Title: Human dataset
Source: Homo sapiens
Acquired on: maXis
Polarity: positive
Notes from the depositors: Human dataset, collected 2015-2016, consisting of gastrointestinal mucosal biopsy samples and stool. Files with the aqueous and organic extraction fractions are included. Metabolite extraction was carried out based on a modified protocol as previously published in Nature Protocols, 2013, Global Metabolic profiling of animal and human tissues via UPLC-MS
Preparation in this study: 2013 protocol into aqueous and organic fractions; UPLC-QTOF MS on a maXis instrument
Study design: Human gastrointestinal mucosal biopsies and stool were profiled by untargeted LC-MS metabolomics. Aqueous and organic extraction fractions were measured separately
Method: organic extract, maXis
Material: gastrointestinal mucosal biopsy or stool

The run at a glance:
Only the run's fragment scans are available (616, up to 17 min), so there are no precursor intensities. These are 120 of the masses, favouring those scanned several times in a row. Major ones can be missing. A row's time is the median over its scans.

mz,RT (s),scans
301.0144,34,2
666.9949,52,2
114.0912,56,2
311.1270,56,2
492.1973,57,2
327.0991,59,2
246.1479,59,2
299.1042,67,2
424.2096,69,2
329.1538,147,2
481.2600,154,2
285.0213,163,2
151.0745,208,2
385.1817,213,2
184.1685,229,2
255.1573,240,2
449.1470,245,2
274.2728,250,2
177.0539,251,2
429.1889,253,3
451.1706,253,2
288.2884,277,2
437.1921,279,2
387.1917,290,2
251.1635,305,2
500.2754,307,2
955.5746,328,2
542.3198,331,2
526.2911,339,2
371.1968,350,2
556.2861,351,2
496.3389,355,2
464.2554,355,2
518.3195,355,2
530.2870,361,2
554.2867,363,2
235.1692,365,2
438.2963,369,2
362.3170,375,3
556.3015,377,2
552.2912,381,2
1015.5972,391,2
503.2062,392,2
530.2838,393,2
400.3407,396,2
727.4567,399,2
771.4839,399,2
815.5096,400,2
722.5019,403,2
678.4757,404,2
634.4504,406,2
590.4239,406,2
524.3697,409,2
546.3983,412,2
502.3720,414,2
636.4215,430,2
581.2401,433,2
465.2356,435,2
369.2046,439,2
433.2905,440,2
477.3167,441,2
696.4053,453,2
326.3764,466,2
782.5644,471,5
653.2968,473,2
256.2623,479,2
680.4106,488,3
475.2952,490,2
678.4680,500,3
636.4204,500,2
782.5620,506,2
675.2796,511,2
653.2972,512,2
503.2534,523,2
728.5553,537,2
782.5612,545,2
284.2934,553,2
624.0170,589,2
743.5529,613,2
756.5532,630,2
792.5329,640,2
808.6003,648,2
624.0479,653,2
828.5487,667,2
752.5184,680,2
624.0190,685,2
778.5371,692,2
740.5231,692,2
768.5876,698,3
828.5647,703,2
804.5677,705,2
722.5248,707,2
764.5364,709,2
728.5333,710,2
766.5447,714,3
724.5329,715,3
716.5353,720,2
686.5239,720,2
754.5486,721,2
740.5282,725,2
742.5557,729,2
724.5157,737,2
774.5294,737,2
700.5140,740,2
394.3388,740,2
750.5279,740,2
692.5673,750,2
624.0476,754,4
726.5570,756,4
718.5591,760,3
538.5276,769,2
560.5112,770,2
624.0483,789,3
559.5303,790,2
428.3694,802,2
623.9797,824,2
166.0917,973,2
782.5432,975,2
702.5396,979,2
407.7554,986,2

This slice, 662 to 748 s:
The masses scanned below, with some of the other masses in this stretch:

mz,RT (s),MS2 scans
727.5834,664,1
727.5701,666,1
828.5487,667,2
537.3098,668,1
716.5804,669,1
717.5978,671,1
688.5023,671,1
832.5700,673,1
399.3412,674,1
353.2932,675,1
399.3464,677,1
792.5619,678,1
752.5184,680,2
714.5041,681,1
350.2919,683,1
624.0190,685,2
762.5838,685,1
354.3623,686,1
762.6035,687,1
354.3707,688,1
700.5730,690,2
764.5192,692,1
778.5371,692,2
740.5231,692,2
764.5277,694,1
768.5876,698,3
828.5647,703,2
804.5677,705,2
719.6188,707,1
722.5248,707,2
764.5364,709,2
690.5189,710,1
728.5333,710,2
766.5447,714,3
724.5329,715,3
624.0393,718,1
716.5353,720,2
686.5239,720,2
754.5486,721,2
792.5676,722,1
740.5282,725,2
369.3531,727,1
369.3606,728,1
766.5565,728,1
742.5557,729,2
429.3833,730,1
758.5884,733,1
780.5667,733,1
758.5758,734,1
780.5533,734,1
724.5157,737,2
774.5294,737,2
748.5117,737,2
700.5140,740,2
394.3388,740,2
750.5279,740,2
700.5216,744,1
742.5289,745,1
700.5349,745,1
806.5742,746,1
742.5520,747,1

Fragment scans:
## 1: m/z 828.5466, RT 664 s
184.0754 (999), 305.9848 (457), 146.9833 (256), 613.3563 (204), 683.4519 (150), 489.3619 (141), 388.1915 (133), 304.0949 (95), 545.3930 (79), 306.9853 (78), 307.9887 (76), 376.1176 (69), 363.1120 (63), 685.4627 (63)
A weak lead: PC 40:9, C48H78NO8P, [M+H]+.
Annotated peaks:
146.9833 C4H4O4P+
363.1120 C22H20O3P+
388.1915 C25H26NO3+

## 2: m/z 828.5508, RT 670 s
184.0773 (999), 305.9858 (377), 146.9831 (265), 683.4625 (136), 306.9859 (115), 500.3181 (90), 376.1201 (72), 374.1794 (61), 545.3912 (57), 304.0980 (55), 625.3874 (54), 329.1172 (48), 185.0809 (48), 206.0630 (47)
Best ion formula, uncertain: C48H79NO8P+.

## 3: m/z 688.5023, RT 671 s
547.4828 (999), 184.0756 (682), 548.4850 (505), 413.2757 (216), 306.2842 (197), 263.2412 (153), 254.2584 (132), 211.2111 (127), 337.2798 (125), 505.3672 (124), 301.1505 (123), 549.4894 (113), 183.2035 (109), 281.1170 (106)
Mass differences fit C2H8NO4P to 547.4828. No confident formula. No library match.

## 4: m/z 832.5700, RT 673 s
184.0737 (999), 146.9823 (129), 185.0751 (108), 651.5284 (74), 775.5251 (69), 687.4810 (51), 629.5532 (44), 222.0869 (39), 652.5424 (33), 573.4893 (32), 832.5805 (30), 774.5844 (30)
Likely formula C44H82NO11P ([M+H]+, ion C44H83NO11P+).
Annotated peaks:
629.5532 C41H73O4+
Possible structures for C44H82NO11P [M+H]+ (probability):
p-isopgf2-pc, CCCCCCCCCCCCCCCC(=O)OCC(COP(=O)([O-])OCC[N+](C)(C)C)OC(=O)CCCC=CCC1C(O)CC(O)C1C=CC(O)CCCCC, p=0.22
CCCCCCCCCCCCCCCCOCC(COP(=O)([O-])OCC[N+](C)(C)C)OC(=O)CCCC=CCC1C2CC(OO2)C1C=CC(CCCCC)OO, p=0.07
CCC=CCC(O)C=CC1OC(O)CC(O)C1CC=CCCCC(=O)OC(COCCCCCCCCCCCCCCCC)COP(=O)([O-])OCC[N+](C)(C)C, p=0.03
other, p=0.68

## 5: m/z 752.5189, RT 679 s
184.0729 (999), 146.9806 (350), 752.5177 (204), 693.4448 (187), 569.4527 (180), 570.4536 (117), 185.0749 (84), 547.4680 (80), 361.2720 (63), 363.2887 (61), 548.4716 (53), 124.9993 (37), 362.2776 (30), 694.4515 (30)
Best ion formula, uncertain: C42H75NO8P+.
Annotated peaks:
361.2720 C23H37O3+
363.2887 C23H39O3+
547.4680 C35H63O4+
693.4448 C39H66O8P+ loss of C3H9N
752.5177 C42H75NO8P+ (precursor)

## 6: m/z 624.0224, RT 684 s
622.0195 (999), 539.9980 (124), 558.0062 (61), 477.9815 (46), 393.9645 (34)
Likely inorganic or metal-containing ion. A better scan would help confirm this.

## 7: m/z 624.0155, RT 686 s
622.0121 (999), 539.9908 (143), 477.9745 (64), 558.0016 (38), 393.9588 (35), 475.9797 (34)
Likely inorganic or metal-containing ion.

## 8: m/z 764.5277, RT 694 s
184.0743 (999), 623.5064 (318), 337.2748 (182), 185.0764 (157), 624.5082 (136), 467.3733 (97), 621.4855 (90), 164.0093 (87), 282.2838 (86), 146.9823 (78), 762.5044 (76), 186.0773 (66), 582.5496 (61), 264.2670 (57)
Ion formula C43H75NO8P+; adduct and structure open. A better scan would help confirm this.
Annotated peaks:
164.0093 C4H7NO4P+
264.2670 C18H34N+
337.2748 C21H37O3+
467.3733 C28H51O5+
623.5064 C41H67O4+ loss of C2H8NO4P

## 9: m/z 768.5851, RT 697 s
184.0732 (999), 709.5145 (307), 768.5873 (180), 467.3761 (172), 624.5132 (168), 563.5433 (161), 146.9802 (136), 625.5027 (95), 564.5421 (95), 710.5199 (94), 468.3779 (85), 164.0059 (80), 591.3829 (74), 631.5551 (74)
Likely the lipid PC O-36:4 (C44H82NO7P, [M+H]+).
Annotated peaks:
709.5145 C41H74O7P+ loss of C3H9N

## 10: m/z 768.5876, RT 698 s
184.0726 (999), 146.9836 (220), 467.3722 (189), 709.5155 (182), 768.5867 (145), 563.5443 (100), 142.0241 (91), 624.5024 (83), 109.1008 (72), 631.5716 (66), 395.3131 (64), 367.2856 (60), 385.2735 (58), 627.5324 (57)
Likely the lipid PC O-36:4 (C44H82NO7P, [M+H]+).
Annotated peaks:
109.1008 C8H13+
146.9836 C4H4O4P+
395.3131 C24H43O4+
627.5324 C41H71O4+
709.5155 C41H74O7P+ loss of C3H9N
768.5867 C44H83NO7P+ (precursor)

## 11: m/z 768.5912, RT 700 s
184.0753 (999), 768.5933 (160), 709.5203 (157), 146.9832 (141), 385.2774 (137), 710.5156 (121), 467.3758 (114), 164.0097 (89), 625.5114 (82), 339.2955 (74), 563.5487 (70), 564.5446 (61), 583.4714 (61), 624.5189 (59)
Likely the lipid PC O-36:4 (C44H82NO7P, [M+H]+).
Annotated peaks:
146.9832 C4H4O4P+
164.0097 C4H7NO4P+
563.5487 C41H71+
709.5203 C41H74O7P+ loss of C3H9N
710.5156 C40H73NO7P+ loss of C4H10
768.5933 C44H83NO7P+ (precursor)

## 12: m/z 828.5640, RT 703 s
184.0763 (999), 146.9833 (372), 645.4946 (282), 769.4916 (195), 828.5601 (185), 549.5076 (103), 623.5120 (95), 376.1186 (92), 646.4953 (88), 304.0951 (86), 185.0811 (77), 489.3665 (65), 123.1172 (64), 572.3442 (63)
Mass differences fit C3H9N to 769.4916. Low-mass fragments fit 123.1172 C9H15+. No confident formula. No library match.

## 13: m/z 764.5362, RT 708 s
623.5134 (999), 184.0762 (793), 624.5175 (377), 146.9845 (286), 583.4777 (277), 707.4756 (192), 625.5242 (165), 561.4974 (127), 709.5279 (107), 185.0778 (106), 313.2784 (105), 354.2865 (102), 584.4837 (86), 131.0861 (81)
Mass differences fit C2H8NO4P to 623.5134. Low-mass fragments fit 131.0861 C10H11+. No confident formula. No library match.

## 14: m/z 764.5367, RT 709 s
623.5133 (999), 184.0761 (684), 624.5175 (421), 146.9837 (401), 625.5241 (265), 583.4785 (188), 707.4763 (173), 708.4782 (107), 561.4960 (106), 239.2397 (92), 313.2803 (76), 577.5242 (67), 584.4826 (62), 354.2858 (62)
Mass differences fit C4H8 to 708.4782, C2H8NO4P to 623.5133. No confident formula. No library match.

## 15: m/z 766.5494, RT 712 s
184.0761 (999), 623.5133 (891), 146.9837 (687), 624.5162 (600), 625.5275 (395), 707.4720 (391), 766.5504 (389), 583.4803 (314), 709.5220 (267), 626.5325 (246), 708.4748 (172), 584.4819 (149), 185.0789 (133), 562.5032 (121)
Mass differences fit C3H9N to 707.4720, C2H8NO4P to 625.5275. No confident formula. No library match.

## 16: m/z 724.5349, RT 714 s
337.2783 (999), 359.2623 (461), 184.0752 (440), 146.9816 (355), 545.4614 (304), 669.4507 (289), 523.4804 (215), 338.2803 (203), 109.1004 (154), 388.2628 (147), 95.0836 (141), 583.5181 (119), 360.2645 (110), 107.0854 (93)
Mass differences fit C2H8NO4P to 583.5181. Low-mass fragments fit 107.0854 C8H11+. No confident formula. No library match.

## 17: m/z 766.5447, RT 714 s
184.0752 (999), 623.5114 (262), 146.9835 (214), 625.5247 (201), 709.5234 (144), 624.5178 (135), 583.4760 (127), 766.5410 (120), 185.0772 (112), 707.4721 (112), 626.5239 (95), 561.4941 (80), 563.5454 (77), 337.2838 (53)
Mass differences fit C3H9N to 707.4721, C2H8NO4P to 625.5247. No confident formula. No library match.

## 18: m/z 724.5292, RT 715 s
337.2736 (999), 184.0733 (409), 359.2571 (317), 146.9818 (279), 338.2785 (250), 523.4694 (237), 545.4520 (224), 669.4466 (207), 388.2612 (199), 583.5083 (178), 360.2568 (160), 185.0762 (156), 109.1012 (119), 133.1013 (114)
Best ion formula, uncertain: C39H76NNaO7P+. Another ion of the same compound would help confirm this.
Annotated peaks:
109.1012 C8H13+
133.1013 C10H13+
146.9818 C2H5NaO4P+
337.2736 C21H37O3+

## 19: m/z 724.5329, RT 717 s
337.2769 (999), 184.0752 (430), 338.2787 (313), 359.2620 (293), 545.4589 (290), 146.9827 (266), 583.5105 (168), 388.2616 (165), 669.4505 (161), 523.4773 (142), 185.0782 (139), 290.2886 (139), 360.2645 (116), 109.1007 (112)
Mass differences fit C2H8NO4P to 583.5105. Low-mass fragments fit 109.1007 C8H13+. No confident formula. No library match.

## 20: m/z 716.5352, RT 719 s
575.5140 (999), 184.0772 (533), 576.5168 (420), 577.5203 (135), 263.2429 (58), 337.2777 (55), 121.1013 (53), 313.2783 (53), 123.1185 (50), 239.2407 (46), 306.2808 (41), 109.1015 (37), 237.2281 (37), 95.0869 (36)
Mass differences fit C2H8NO4P to 575.5140. Low-mass fragments fit 121.1013 C9H13+. No confident formula. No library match.

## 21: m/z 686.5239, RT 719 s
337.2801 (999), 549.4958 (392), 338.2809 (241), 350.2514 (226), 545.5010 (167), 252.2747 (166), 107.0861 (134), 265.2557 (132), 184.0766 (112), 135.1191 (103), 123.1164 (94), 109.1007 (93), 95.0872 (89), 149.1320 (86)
Mass differences fit C2H8NO4P to 545.5010. Low-mass fragments fit 149.1320 C11H17+, 123.1164 C9H15+, 109.1007 C8H13+, 107.0861 C8H11+. No confident formula. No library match.

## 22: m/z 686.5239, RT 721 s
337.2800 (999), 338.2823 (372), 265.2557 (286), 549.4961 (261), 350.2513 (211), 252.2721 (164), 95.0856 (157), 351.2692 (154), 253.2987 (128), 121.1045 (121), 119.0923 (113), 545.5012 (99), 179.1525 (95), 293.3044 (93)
Low-mass fragments fit 95.0856 C7H11+. No confident formula. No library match.

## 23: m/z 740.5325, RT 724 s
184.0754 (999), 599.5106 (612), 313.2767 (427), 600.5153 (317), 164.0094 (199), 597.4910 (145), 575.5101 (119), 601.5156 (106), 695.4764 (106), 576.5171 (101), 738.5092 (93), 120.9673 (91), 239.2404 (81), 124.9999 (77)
Mass differences fit C2H7N to 695.4764, C2H8NO4P to 599.5106. No confident formula. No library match.

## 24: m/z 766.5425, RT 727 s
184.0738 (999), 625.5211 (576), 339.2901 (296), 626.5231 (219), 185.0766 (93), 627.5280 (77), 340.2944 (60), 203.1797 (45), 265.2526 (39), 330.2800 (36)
Ion formula C43H77NO8P+; adduct and structure open. Likely class: Glycerophospholipids. A better scan would help confirm this.
Annotated peaks:
203.1797 C15H23+
339.2901 C21H39O3+
625.5211 C41H69O4+ loss of C2H8NO4P

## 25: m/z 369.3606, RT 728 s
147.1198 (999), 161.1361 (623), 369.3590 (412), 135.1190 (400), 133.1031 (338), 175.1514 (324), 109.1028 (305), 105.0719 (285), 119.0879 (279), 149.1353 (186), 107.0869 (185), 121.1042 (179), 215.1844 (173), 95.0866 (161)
Low-mass fragments fit 95.0866 C7H11+. No confident formula. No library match.

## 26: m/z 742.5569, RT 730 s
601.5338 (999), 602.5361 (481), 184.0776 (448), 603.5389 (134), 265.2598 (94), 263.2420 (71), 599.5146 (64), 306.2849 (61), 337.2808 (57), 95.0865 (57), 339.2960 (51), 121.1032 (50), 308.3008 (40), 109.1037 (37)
Mass differences fit C2H8NO4P to 601.5338. Low-mass fragments fit 95.0865 C7H11+. No confident formula. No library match.

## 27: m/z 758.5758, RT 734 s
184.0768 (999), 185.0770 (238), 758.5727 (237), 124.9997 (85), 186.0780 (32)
A weak lead: PC 34:2, C42H80NO8P, [M+H]+.
Annotated peaks:
124.9997 C2H6O4P+
758.5727 C42H81NO8P+ (precursor)

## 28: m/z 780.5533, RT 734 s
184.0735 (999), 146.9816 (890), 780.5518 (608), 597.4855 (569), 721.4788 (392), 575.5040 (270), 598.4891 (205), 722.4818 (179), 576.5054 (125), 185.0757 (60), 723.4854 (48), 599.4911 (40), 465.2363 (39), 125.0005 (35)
Elutes with scan 27, and the two masses fit one molecule, C42H80NO8P, as [M+H]+ there and [M+Na]+ here. That would make the ion C42H80NNaO8P+.
Annotated peaks:
146.9816 C2H5NaO4P+
721.4788 C39H71NaO8P+ loss of C3H9N
780.5518 C42H80NNaO8P+ (precursor)

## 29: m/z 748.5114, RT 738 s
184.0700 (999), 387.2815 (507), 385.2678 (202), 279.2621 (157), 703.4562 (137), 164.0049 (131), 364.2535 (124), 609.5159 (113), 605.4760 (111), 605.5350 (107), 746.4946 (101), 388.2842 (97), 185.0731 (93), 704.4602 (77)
Best ion formula, uncertain: C39H75NO10P+.

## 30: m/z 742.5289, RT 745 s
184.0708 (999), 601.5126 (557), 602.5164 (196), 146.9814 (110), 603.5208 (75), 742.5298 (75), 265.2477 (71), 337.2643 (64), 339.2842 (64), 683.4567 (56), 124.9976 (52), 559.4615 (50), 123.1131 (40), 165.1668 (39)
Mass differences fit C2H8NO4P to 601.5126. Candidate ion formulas, none certain: C39H78NNaO8P+ 0.16. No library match.

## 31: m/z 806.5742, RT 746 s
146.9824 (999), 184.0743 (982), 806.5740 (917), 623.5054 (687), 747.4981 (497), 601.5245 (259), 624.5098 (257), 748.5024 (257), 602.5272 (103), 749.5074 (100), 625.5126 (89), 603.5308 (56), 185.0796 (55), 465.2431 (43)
A weak lead: PC 38:6, C46H80NO8P, [M+H]+. A better scan would help confirm this.
Annotated peaks:
146.9824 C4H4O4P+
623.5054 C41H67O4+ loss of C5H14NO4P
747.4981 C43H72O8P+ loss of C3H9N
806.5740 C46H81NO8P+ (precursor)

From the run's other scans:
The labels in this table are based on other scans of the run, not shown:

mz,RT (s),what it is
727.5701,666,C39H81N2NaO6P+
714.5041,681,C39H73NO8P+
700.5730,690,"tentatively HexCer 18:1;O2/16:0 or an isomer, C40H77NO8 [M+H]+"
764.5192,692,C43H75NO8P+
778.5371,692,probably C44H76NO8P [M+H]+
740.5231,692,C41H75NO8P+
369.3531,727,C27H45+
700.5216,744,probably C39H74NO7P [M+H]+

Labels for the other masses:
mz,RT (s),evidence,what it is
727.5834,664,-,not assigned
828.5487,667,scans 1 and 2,"tentatively PC 40:9, C48H78NO8P [M+H]+"
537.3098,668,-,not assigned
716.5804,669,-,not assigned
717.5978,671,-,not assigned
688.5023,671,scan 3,not assigned
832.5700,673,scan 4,probably C44H82NO11P [M+H]+
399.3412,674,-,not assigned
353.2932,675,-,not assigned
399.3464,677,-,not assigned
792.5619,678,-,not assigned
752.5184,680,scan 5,tentatively C42H75NO8P+
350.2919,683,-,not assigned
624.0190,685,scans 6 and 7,probably an inorganic or metal-containing ion
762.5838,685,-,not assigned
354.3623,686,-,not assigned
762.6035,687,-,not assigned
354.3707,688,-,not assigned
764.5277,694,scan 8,probably C43H75NO8P+
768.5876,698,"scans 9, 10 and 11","likely PC O-36:4, C44H82NO7P [M+H]+"
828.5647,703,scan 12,not assigned
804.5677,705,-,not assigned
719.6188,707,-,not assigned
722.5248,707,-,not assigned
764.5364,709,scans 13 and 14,not assigned
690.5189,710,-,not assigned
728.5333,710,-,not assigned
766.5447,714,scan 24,probably C43H77NO8P+
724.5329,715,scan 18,tentatively C39H76NNaO7P+
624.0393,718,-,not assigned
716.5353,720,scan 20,not assigned
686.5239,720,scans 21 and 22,not assigned
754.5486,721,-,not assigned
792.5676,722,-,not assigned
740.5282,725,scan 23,not assigned
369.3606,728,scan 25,not assigned
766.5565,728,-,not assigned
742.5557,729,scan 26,not assigned
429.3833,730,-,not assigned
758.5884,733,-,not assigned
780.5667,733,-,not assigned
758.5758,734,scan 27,"tentatively PC 34:2, C42H80NO8P [M+H]+"
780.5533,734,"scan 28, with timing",probably [M+Na]+ of the molecule that gives 758.5758 (tentatively PC 34:2)
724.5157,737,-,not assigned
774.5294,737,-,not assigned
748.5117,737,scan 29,tentatively C39H75NO10P+
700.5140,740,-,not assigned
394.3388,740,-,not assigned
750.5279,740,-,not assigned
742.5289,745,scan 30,not assigned
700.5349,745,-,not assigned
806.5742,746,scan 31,"tentatively PC 38:6, C46H80NO8P [M+H]+"
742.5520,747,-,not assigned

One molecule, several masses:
- At 734 s, 2 masses probably come from one molecule, tentatively PC 34:2 (C42H80NO8P): 758.5758 [M+H]+ and 780.5533 [M+Na]+.